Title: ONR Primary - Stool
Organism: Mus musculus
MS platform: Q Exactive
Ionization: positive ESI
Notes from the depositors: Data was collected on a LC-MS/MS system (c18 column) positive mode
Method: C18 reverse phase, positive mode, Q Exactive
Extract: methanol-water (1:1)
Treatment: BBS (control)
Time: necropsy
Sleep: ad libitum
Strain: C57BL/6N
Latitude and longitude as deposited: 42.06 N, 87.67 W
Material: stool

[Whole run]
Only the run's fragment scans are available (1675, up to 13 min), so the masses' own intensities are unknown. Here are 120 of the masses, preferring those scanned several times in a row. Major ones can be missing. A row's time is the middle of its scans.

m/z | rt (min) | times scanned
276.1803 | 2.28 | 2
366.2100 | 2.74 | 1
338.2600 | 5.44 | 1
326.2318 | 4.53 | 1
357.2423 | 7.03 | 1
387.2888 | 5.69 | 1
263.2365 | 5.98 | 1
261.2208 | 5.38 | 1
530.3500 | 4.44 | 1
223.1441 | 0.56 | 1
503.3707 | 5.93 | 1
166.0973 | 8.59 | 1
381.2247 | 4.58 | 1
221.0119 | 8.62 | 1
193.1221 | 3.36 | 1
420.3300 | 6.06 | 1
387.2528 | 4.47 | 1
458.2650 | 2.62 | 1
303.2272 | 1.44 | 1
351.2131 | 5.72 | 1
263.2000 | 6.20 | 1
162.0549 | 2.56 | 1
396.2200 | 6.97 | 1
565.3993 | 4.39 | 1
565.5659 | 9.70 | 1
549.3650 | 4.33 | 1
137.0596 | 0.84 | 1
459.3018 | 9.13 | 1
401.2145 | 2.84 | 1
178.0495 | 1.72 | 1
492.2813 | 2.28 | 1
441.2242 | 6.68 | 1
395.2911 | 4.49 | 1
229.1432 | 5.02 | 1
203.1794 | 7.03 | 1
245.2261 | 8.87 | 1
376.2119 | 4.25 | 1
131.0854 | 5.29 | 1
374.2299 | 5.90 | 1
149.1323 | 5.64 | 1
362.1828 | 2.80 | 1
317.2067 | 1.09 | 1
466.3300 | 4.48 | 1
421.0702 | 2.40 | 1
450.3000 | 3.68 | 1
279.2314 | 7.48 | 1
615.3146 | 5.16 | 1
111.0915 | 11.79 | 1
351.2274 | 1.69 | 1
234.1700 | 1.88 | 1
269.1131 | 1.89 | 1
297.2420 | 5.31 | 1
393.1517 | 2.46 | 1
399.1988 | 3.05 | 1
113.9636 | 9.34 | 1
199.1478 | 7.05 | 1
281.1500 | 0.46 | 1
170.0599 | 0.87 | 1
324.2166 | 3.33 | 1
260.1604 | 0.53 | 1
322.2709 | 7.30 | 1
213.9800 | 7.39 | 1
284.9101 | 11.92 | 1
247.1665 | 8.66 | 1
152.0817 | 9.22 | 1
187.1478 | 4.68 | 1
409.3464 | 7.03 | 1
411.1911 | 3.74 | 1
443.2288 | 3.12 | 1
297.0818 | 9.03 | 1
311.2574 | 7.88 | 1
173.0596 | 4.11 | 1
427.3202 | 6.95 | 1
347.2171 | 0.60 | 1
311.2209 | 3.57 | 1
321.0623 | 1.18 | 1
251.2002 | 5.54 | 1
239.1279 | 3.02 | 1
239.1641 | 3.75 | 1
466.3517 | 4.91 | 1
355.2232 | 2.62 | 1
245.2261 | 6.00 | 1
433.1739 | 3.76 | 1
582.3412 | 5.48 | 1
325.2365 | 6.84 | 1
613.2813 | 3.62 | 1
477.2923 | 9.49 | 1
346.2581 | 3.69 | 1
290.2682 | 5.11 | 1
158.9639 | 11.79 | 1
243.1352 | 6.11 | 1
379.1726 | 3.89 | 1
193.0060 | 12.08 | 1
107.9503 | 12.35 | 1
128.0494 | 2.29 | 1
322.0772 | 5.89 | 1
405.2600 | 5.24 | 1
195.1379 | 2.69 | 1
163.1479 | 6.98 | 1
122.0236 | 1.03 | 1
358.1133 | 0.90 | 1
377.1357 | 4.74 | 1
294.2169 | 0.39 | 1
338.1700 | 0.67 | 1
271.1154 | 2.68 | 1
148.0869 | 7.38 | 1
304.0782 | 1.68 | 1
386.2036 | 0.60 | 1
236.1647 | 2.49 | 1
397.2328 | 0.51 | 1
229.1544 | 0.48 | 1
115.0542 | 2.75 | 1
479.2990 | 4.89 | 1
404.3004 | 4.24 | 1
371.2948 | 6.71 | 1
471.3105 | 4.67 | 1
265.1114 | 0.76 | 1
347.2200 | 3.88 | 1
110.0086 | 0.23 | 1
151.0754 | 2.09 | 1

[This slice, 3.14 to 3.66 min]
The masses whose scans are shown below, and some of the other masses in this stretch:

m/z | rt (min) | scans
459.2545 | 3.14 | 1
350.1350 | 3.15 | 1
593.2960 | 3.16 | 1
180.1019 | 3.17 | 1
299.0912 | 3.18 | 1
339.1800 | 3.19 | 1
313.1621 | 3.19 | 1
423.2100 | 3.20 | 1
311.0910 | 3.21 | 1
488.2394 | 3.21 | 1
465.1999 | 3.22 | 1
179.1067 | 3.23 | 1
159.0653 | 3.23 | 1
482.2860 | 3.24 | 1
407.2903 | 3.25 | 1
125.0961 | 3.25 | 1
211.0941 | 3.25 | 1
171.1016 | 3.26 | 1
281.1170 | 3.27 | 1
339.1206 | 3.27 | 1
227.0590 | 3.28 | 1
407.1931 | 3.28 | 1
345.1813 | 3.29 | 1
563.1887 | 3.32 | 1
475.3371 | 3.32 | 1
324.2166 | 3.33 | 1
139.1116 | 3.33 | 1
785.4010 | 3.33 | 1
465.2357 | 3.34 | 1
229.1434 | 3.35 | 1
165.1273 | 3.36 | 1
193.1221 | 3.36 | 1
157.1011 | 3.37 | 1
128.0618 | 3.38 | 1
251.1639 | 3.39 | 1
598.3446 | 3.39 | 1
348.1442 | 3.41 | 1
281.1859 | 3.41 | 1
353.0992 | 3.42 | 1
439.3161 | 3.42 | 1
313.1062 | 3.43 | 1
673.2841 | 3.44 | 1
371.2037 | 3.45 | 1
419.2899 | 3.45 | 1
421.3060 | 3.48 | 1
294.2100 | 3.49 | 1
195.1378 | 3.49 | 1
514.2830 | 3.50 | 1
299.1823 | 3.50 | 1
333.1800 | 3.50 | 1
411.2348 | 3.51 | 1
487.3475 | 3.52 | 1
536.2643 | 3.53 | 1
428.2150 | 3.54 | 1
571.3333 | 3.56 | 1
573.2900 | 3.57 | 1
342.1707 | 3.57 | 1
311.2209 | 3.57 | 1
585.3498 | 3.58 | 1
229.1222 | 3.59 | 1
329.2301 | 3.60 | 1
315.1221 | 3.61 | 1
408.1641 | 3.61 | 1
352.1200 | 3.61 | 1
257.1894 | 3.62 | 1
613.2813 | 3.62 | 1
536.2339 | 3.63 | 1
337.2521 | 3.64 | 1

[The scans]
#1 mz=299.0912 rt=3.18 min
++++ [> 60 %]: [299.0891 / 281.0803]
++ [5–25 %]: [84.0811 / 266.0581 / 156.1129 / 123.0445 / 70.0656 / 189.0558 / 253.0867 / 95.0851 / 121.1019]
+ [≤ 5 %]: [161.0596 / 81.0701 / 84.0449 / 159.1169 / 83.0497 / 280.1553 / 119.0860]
Mass differences fit H2O to 281.0803. Low-mass fragments fit 156.1129 C7H14N3O+, 123.0445 C7H7O2+, 121.1019 C9H13+, 119.0860 C9H11+, 95.0851 C7H11+, 84.0811 C5H10N+, 84.0449 C4H6NO+, 83.0497 C5H7O+, 81.0701 C6H9+, 70.0656 C4H8N+. No confident formula. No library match.

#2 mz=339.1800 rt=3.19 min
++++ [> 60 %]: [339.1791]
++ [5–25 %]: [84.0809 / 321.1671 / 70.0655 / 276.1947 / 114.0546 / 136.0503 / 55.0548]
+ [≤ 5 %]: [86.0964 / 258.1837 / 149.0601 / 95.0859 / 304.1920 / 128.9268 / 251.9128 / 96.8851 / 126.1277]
Low-mass fragments fit 126.1277 C8H16N+, 114.0546 C5H8NO2+, 95.0859 C7H11+, 86.0964 C5H12N+, 84.0809 C5H10N+, 70.0655 C4H8N+, 55.0548 C4H7+. No confident formula. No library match.

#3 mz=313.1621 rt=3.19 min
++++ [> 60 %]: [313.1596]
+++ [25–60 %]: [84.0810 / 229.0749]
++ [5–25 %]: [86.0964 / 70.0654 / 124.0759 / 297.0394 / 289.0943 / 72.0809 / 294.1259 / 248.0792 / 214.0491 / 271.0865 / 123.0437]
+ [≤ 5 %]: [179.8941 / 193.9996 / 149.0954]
Low-mass fragments fit 124.0759 C7H10NO+, 86.0964 C5H12N+, 84.0810 C5H10N+, 72.0809 C4H10N+, 70.0654 C4H8N+. No confident formula. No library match.

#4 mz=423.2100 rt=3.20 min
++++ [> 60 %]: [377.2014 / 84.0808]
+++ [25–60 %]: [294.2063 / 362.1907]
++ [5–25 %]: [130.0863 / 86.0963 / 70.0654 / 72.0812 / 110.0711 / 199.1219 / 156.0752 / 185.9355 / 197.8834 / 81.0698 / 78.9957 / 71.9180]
Low-mass fragments fit 130.0863 C6H12NO2+, 110.0711 C5H8N3+, 86.0963 C5H12N+, 84.0808 C5H10N+, 81.0698 C6H9+, 72.0812 C4H10N+, 70.0654 C4H8N+. No confident formula. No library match.

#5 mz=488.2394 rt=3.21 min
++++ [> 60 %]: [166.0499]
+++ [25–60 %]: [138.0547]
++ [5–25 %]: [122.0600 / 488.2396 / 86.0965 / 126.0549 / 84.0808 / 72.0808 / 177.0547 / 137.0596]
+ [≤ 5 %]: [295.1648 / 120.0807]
Low-mass fragments fit 138.0547 C7H8NO2+, 126.0549 C6H8NO2+, 122.0600 C7H8NO+, 86.0965 C5H12N+, 84.0808 C5H10N+, 72.0808 C4H10N+. Formula candidates: C25H34N3O7+, score 0.08. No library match.

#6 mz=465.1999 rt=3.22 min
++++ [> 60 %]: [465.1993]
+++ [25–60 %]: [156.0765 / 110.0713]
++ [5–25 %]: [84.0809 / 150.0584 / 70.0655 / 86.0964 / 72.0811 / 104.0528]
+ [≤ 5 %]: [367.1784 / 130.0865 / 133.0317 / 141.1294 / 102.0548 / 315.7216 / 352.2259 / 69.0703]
Ion formula C24H30N2NaO6+; adduct and structure open. Another ion of the same compound would help confirm this. (p = 0.92).
Annotated peaks:
69.0703 C5H9+
70.0655 C4H8N+
72.0811 C4H10N+
84.0809 C5H10N+
86.0964 C5H12N+
102.0548 C4H8NO2+
130.0865 C6H12NO2+
352.2259 C23H30NO2+
465.1993 precursor

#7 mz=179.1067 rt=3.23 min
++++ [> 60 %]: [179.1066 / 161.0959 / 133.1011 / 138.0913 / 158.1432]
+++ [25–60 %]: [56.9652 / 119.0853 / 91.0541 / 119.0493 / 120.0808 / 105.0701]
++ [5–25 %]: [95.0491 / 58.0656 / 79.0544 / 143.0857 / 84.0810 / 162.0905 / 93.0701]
Mass differences fit H2O to 161.0959, 2 H2O to 143.0857, CH2O2 to 133.1011, C2H4O2 to 119.0853. Low-mass fragments fit 138.0913 C8H12NO+, 133.1011 C10H13+, 120.0808 C8H10N+, 119.0853 C9H11+, 105.0701 C8H9+, 95.0491 C6H7O+, 93.0701 C7H9+, 91.0541 C7H7+, 84.0810 C5H10N+, 79.0544 C6H7+, 58.0656 C3H8N+. No confident formula. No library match.

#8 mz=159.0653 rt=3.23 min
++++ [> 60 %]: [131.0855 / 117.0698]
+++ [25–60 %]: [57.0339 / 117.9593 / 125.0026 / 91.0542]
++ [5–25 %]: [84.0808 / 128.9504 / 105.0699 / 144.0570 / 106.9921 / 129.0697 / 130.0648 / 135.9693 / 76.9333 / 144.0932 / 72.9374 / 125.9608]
Low-mass fragments fit 105.0699 C8H9+, 91.0542 C7H7+, 57.0339 C3H5O+. No confident formula. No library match.

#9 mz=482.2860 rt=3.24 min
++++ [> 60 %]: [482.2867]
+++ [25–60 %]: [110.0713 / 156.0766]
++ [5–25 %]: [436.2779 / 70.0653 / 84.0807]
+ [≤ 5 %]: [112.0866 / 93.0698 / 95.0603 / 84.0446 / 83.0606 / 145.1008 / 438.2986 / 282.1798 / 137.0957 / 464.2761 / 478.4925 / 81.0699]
Likely formula C24H39N3O7 ([M+H]+, ion C24H40N3O7+). A better scan would help confirm this. (p = 0.73).
Annotated peaks:
70.0653 C4H8N+
81.0699 C6H9+
83.0606 C4H7N2+
84.0446 C4H6NO+
84.0807 C5H10N+
93.0698 C7H9+
95.0603 C5H7N2+
110.0713 C5H8N3+
112.0866 C5H10N3+
137.0957 C9H13O+
145.1008 C11H13+
156.0766 C6H10N3O2+
282.1798 C14H24N3O3+
464.2761 C24H38N3O6+ (loss of H2O)
482.2867 precursor

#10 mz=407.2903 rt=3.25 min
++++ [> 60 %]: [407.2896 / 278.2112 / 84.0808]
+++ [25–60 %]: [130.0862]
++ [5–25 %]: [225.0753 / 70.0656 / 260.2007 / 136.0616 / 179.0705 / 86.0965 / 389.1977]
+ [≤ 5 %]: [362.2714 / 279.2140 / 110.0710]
Formula candidates: C23H39N2O4+, score 0.61. The first would be C23H38N2O4 as [M+H]+. Assuming C23H39N2O4+: assigned product ions: 278.2112 C17H28NO2+, 260.2007 C17H26NO+, 179.0705 C10H11O3+, 130.0862 C6H12NO2+, 86.0965 C5H12N+, 84.0808 C5H10N+, 70.0656 C4H8N+. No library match.

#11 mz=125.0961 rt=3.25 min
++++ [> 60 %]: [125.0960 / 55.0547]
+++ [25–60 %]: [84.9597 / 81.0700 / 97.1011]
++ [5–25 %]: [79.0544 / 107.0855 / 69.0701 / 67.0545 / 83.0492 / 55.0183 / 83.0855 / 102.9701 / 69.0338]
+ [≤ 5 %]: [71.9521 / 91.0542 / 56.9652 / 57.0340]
Likely formula C8H12O ([M+H]+, ion C8H13O+). (p = 0.79).
Annotated peaks:
55.0183 C3H3O+ (loss of C5H10)
55.0547 C4H7+ (loss of C4H6O)
57.0340 C3H5O+ (loss of C5H8)
67.0545 C5H7+ (loss of C3H6O)
69.0338 C4H5O+ (loss of C4H8)
69.0701 C5H9+ (loss of C3H4O)
79.0544 C6H7+ (loss of C2H6O)
81.0700 C6H9+ (loss of C2H4O)
83.0492 C5H7O+ (loss of C3H6)
83.0855 C6H11+ (loss of C2H2O)
91.0542 C7H7+
97.1011 C7H13+ (loss of CO)
107.0855 C8H11+ (loss of H2O)
125.0960 precursor

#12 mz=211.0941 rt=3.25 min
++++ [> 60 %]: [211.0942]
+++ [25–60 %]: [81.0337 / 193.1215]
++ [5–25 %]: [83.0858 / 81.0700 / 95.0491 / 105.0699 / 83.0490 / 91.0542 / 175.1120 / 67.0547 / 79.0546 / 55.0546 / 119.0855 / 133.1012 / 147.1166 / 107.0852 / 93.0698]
Low-mass fragments fit 107.0852 C8H11+, 83.0858 C6H11+, 83.0490 C5H7O+, 81.0700 C6H9+, 67.0547 C5H7+, 55.0546 C4H7+. No confident formula. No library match.

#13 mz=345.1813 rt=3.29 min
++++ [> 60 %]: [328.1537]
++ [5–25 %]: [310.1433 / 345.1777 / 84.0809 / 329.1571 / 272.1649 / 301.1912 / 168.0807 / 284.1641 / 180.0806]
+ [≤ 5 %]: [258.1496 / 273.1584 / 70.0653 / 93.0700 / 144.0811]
Ion formula C19H25N2O4+; adduct and structure open. (p = 0.94).
Possible structures for C19H21NO4 [M+NH4]+ (probability):
Naloxone, C=CCN1CCC23c4c5ccc(O)c4OC2C(=O)CCC3(O)C1C5: 0.06
6-(1-acetylindol-3-yl)-3,3,5,5-tetramethyloxane-2,4-dione, CC(=O)n1cc(C2OC(=O)C(C)(C)C(=O)C2(C)C)c2ccccc21: 0.04
not listed: 0.90
Annotated peaks:
70.0653 C4H8N+
84.0809 C5H10N+
93.0700 C7H9+
144.0811 C10H10N+
168.0807 C12H10N+
180.0806 C13H10N+
258.1496 C16H20NO2+ (loss of C3H5NO2)
272.1649 C17H22NO2+ (loss of C2H3NO2)
273.1584 C16H21N2O2+ (loss of C3H4O2)
284.1641 C18H22NO2+ (loss of CH3NO2)
301.1912 C18H25N2O2+ (loss of CO2)
310.1433 C19H20NO3+ (loss of H2O + NH3)
328.1537 C19H22NO4+ (loss of NH3)
345.1777 precursor

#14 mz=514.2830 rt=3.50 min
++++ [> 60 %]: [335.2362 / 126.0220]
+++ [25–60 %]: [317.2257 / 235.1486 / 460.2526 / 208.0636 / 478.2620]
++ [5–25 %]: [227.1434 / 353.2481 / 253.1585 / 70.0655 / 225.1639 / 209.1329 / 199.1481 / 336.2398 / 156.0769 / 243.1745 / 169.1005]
[M+H]+ of C26H43NO7S; best candidate, uncertain: 7-oxo-taurodeoxycholate, CC(CCC(=O)NCCS(=O)(=O)O)C1CCC2C3C(=O)CC4CC(O)CCC4(C)C3CC(O)C12C. (p = 0.53). Class: Steroids and steroid derivatives.
Possible structures for C26H43NO7S [M+H]+ (probability):
7-oxo-taurodeoxycholate, CC(CCC(=O)NCCS(=O)(=O)O)C1CCC2C3C(=O)CC4CC(O)CCC4(C)C3CC(O)C12C: 0.53
not listed: 0.47
Annotated peaks:
70.0655 C4H8N+
126.0220 C2H8NO3S+
169.1005 C13H13+
199.1481 C15H19+
208.0636 C7H14NO4S+
209.1329 C16H17+
225.1639 C17H21+
227.1434 C16H19O+
235.1486 C18H19+
243.1745 C17H23O+
253.1585 C18H21O+
317.2257 C24H29+
335.2362 C24H31O+
353.2481 C24H33O2+
460.2526 C26H38NO4S+ (loss of 3 H2O)
478.2620 C26H40NO5S+ (loss of 2 H2O)

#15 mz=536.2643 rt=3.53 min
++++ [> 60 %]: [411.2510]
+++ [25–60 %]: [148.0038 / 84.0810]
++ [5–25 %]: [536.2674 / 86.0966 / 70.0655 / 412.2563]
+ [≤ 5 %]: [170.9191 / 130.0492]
Elutes with scan 14, and the two masses fit one molecule, C26H43NO7S, as [M+H]+ there and [M+Na]+ here. So this ion is probably C26H43NNaO7S+.
Possible structures for C26H43NO7S [M+Na]+ (probability):
7-oxo-taurodeoxycholate, CC(CCC(=O)NCCS(=O)(=O)O)C1CCC2C3C(=O)CC4CC(O)CCC4(C)C3CC(O)C12C: 0.10
not listed: 0.90
Annotated peaks:
70.0655 C4H8N+
84.0810 C5H10N+
86.0966 C5H12N+
130.0492 C5H8NO3+
411.2510 C24H36NaO4+
536.2674 precursor

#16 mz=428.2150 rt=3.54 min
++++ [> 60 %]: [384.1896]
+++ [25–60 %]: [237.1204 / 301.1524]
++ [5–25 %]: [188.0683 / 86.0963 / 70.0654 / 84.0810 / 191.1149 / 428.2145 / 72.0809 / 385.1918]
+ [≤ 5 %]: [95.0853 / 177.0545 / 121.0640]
Likely formula C21H31N3O5 ([M+Na]+, ion C21H31N3NaO5+). Another ion of the same compound would help confirm this. (p = 0.90).
Annotated peaks:
70.0654 C4H8N+
72.0809 C4H10N+
84.0810 C5H10N+
86.0963 C5H12N+
95.0853 C7H11+
121.0640 C8H9O+
177.0545 C10H9O3+
188.0683 C9H11NNaO2+
191.1149 C9H16N2NaO+
237.1204 C10H18N2NaO3+
301.1524 C15H22N2NaO3+
384.1896 C19H27N3NaO4+ (loss of C2H4O)
428.2145 precursor

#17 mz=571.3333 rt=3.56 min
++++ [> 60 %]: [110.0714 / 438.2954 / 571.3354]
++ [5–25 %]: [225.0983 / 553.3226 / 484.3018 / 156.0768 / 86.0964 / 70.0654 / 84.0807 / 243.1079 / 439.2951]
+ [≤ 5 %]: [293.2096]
Mass differences fit H2O to 553.3226. Low-mass fragments fit 156.0768 C6H10N3O2+, 110.0714 C5H8N3+, 86.0964 C5H12N+, 84.0807 C5H10N+, 70.0654 C4H8N+. Formula candidates: C27H47N4O9+, score 0.27. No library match.

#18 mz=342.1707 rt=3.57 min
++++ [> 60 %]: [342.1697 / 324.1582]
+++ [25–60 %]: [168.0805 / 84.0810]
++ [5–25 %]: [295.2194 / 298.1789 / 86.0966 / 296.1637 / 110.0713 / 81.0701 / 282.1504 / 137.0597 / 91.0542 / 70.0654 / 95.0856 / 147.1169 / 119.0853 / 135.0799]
Ion formula C20H24NO4+; adduct and structure open. (p = 0.99).
Annotated peaks:
70.0654 C4H8N+
81.0701 C6H9+
84.0810 C5H10N+
86.0966 C5H12N+
91.0542 C7H7+
95.0856 C7H11+
119.0853 C9H11+
135.0799 C9H11O+
137.0597 C8H9O2+
147.1169 C11H15+
168.0805 C12H10N+
296.1637 C19H22NO2+ (loss of CH2O2)
298.1789 C19H24NO2+ (loss of CO2)
324.1582 C20H22NO3+ (loss of H2O)
342.1697 precursor

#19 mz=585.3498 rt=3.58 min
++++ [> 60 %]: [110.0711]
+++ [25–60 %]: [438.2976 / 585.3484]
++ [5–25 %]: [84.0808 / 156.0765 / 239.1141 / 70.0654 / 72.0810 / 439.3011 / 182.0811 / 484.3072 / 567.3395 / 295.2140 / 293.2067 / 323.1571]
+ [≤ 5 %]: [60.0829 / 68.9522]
Low-mass fragments fit 156.0765 C6H10N3O2+, 110.0711 C5H8N3+, 84.0808 C5H10N+, 72.0810 C4H10N+, 70.0654 C4H8N+. No confident formula. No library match.

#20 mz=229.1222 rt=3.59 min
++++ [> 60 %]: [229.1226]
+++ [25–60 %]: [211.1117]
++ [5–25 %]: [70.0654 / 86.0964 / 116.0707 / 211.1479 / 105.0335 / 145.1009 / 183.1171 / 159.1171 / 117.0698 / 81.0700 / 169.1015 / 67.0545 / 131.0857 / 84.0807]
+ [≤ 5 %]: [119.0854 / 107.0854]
Mass differences fit H2O to 211.1117, CH2O2 to 183.1171, C2H4O2 to 169.1015. Low-mass fragments fit 169.1015 C13H13+, 159.1171 C12H15+, 145.1009 C11H13+, 131.0857 C10H11+, 119.0854 C9H11+, 117.0698 C9H9+, 107.0854 C8H11+, 86.0964 C5H12N+, 84.0807 C5H10N+, 81.0700 C6H9+, 70.0654 C4H8N+, 67.0545 C5H7+. No confident formula. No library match.

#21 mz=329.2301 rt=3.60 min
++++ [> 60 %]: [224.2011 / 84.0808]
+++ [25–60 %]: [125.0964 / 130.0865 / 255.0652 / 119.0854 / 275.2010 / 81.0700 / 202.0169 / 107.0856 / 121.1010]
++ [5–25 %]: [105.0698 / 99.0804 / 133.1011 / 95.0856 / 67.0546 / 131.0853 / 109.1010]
Low-mass fragments fit 133.1011 C10H13+, 131.0853 C10H11+, 125.0964 C8H13O+, 121.1010 C9H13+, 119.0854 C9H11+, 109.1010 C8H13+, 107.0856 C8H11+, 105.0698 C8H9+, 99.0804 C6H11O+, 95.0856 C7H11+, 84.0808 C5H10N+, 81.0700 C6H9+, 67.0546 C5H7+. No confident formula. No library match.

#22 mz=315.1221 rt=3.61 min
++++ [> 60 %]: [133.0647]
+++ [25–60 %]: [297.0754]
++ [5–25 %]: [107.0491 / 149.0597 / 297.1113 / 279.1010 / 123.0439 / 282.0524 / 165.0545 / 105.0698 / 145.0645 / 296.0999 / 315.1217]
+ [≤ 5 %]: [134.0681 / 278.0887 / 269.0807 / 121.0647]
Likely formula C18H18O5 ([M+H]+, ion C18H19O5+). (p = 0.95). Class: Furanoid lignans.
Possible structures for C18H18O5 [M+H]+ (probability):
5-Hydroxyenterolactone, O=C1OCC(Cc2cccc(O)c2)C1Cc1cc(O)cc(O)c1: 0.26
4'-Hydroxyenterolactone, O=C1OCC(Cc2ccc(O)c(O)c2)C1Cc1cccc(O)c1: 0.10
4-Hydroxyenterolactone, O=C1OCC(Cc2cccc(O)c2)C1Cc1ccc(O)c(O)c1: 0.08
6'-Hydroxyenterolactone, O=C1OCC(Cc2cc(O)ccc2O)C1Cc1cccc(O)c1: 0.04
6-Hydroxyenterolactone, O=C1OCC(Cc2cccc(O)c2)C1Cc1cc(O)ccc1O: 0.04
not listed: 0.48
Annotated peaks:
105.0698 C8H9+
107.0491 C7H7O+
121.0647 C8H9O+
123.0439 C7H7O2+
133.0647 C9H9O+
145.0645 C10H9O+
149.0597 C9H9O2+
165.0545 C9H9O3+
269.0807 C16H13O4+ (loss of C2H6O)
279.1010 C18H15O3+ (loss of 2 H2O)
297.1113 C18H17O4+ (loss of H2O)
315.1217 precursor

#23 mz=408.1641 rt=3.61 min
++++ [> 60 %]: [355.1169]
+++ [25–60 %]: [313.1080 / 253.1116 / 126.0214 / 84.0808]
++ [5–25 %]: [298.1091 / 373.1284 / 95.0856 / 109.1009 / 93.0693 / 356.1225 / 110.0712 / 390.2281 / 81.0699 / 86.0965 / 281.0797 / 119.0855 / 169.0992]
Ion formula C20H26NO8+; adduct and structure open. (p = 0.92).
Annotated peaks:
81.0699 C6H9+
93.0693 C7H9+
95.0856 C7H11+
109.1009 C8H13+
119.0855 C9H11+
281.0797 C17H13O4+
313.1080 C18H17O5+
355.1169 C20H19O6+ (loss of 2 H2O + NH3)
373.1284 C20H21O7+ (loss of H2O + NH3)

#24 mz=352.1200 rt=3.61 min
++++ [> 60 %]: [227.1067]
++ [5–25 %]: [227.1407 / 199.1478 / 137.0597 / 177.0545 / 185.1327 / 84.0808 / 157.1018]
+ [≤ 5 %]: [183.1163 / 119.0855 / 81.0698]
Low-mass fragments fit 157.1018 C12H13+, 84.0808 C5H10N+. No confident formula. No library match.

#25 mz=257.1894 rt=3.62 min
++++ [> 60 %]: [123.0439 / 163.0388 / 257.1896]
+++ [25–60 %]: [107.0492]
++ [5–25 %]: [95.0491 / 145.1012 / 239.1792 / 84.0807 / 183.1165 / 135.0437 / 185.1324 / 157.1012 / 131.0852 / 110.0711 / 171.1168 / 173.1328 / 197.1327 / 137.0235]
Mass differences fit H2O to 239.1792. Low-mass fragments fit 173.1328 C13H17+, 171.1168 C13H15+, 157.1012 C12H13+, 145.1012 C11H13+, 131.0852 C10H11+, 107.0492 C7H7O+, 95.0491 C6H7O+. No confident formula. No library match.

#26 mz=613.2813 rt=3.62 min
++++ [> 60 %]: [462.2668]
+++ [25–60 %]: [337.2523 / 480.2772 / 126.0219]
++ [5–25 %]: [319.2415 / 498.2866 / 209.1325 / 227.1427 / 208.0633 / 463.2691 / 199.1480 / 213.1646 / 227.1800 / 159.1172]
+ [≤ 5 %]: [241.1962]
Ion formula C26H49N2O10S2+; adduct and structure open. (p = 0.99). Class: Steroids and steroid derivatives.
Annotated peaks:
126.0219 C2H8NO3S+
159.1172 C12H15+
199.1480 C15H19+
208.0633 C7H14NO4S+
213.1646 C16H21+
227.1427 C16H19O+
227.1800 C17H23+

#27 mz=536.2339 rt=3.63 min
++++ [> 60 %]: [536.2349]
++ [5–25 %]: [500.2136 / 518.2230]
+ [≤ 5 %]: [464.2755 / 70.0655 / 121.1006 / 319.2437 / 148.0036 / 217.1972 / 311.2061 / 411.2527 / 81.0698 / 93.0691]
Ion formula probably C24H34N5O9+. (p = 0.66).
Possible structures for C24H33N5O9 [M+H]+ (probability):
Cc1cc2nc3c(=O)n(CCCCCCC(=O)O)c(=O)[nH]c3nc2cc1NCC(O)C(O)C(O)C(O)CO: 0.06
Cc1cc2nc3c(=O)[nH]c(=O)nc-3n(CCCCCCC(=O)O)c2cc1NCC(O)C(O)C(O)C(O)CO: 0.05
not listed: 0.89
Annotated peaks:
70.0655 C4H8N+
81.0698 C6H9+
93.0691 C7H9+
121.1006 C9H13+
500.2136 C24H30N5O7+ (loss of 2 H2O)
518.2230 C24H32N5O8+ (loss of H2O)
536.2349 precursor

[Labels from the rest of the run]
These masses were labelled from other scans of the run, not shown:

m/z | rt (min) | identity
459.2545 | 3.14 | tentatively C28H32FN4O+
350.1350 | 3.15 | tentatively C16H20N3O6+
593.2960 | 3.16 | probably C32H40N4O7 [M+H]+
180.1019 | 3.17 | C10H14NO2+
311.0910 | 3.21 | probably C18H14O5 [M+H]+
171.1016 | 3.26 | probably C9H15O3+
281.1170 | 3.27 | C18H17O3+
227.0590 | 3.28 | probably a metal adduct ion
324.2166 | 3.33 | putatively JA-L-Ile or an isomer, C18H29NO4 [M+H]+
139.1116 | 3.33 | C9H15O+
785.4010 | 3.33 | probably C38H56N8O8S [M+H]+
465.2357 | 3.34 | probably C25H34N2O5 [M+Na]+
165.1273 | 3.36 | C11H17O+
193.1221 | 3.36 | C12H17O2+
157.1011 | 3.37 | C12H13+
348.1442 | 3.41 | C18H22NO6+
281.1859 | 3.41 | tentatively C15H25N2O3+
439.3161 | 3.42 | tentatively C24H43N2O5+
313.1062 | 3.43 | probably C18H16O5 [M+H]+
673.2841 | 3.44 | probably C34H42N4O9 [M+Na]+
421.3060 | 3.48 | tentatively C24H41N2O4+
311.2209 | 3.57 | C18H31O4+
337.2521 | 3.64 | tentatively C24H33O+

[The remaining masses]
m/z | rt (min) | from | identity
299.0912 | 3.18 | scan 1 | unknown
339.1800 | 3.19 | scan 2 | unknown
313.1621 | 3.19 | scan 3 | unknown
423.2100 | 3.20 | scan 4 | unknown
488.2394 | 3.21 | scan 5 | unknown
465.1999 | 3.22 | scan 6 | probably C24H30N2NaO6+
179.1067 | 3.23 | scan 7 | unknown
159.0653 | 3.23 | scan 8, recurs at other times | unknown (perhaps background, or a peak's tail)
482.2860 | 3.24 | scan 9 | probably C24H39N3O7 [M+H]+
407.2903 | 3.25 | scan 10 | unknown
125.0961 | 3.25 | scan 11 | probably C8H12O [M+H]+
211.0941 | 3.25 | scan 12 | unknown
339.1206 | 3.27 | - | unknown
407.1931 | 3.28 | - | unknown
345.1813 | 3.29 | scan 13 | C19H25N2O4+
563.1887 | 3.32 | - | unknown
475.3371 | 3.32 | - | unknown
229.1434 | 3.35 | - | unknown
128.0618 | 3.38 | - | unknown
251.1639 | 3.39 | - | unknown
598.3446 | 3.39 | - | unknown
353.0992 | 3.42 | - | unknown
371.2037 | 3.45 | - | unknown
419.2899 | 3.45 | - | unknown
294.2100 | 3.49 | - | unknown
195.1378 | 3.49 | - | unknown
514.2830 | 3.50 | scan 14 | tentatively 7-oxo-taurodeoxycholate, C26H43NO7S [M+H]+
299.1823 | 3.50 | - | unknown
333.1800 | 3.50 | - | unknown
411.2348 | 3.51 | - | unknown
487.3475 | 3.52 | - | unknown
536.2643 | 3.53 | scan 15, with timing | probably [M+Na]+ of the molecule that gives 514.2830 (tentatively 7-oxo-taurodeoxycholate)
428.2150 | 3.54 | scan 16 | probably C21H31N3O5 [M+Na]+
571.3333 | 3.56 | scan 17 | unknown
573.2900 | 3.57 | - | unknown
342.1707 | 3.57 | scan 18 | C20H24NO4+
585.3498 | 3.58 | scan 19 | unknown
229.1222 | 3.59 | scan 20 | unknown
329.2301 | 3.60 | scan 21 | unknown
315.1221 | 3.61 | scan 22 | probably C18H18O5 [M+H]+
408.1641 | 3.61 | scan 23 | C20H26NO8+
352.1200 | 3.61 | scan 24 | unknown
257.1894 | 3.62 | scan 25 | unknown
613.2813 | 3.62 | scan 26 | C26H49N2O10S2+
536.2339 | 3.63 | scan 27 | tentatively C24H34N5O9+

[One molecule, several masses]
- At 3.50 min, 2 masses probably come from one molecule, tentatively 7-oxo-taurodeoxycholate (C26H43NO7S): 514.2830 [M+H]+ and 536.2643 [M+Na]+.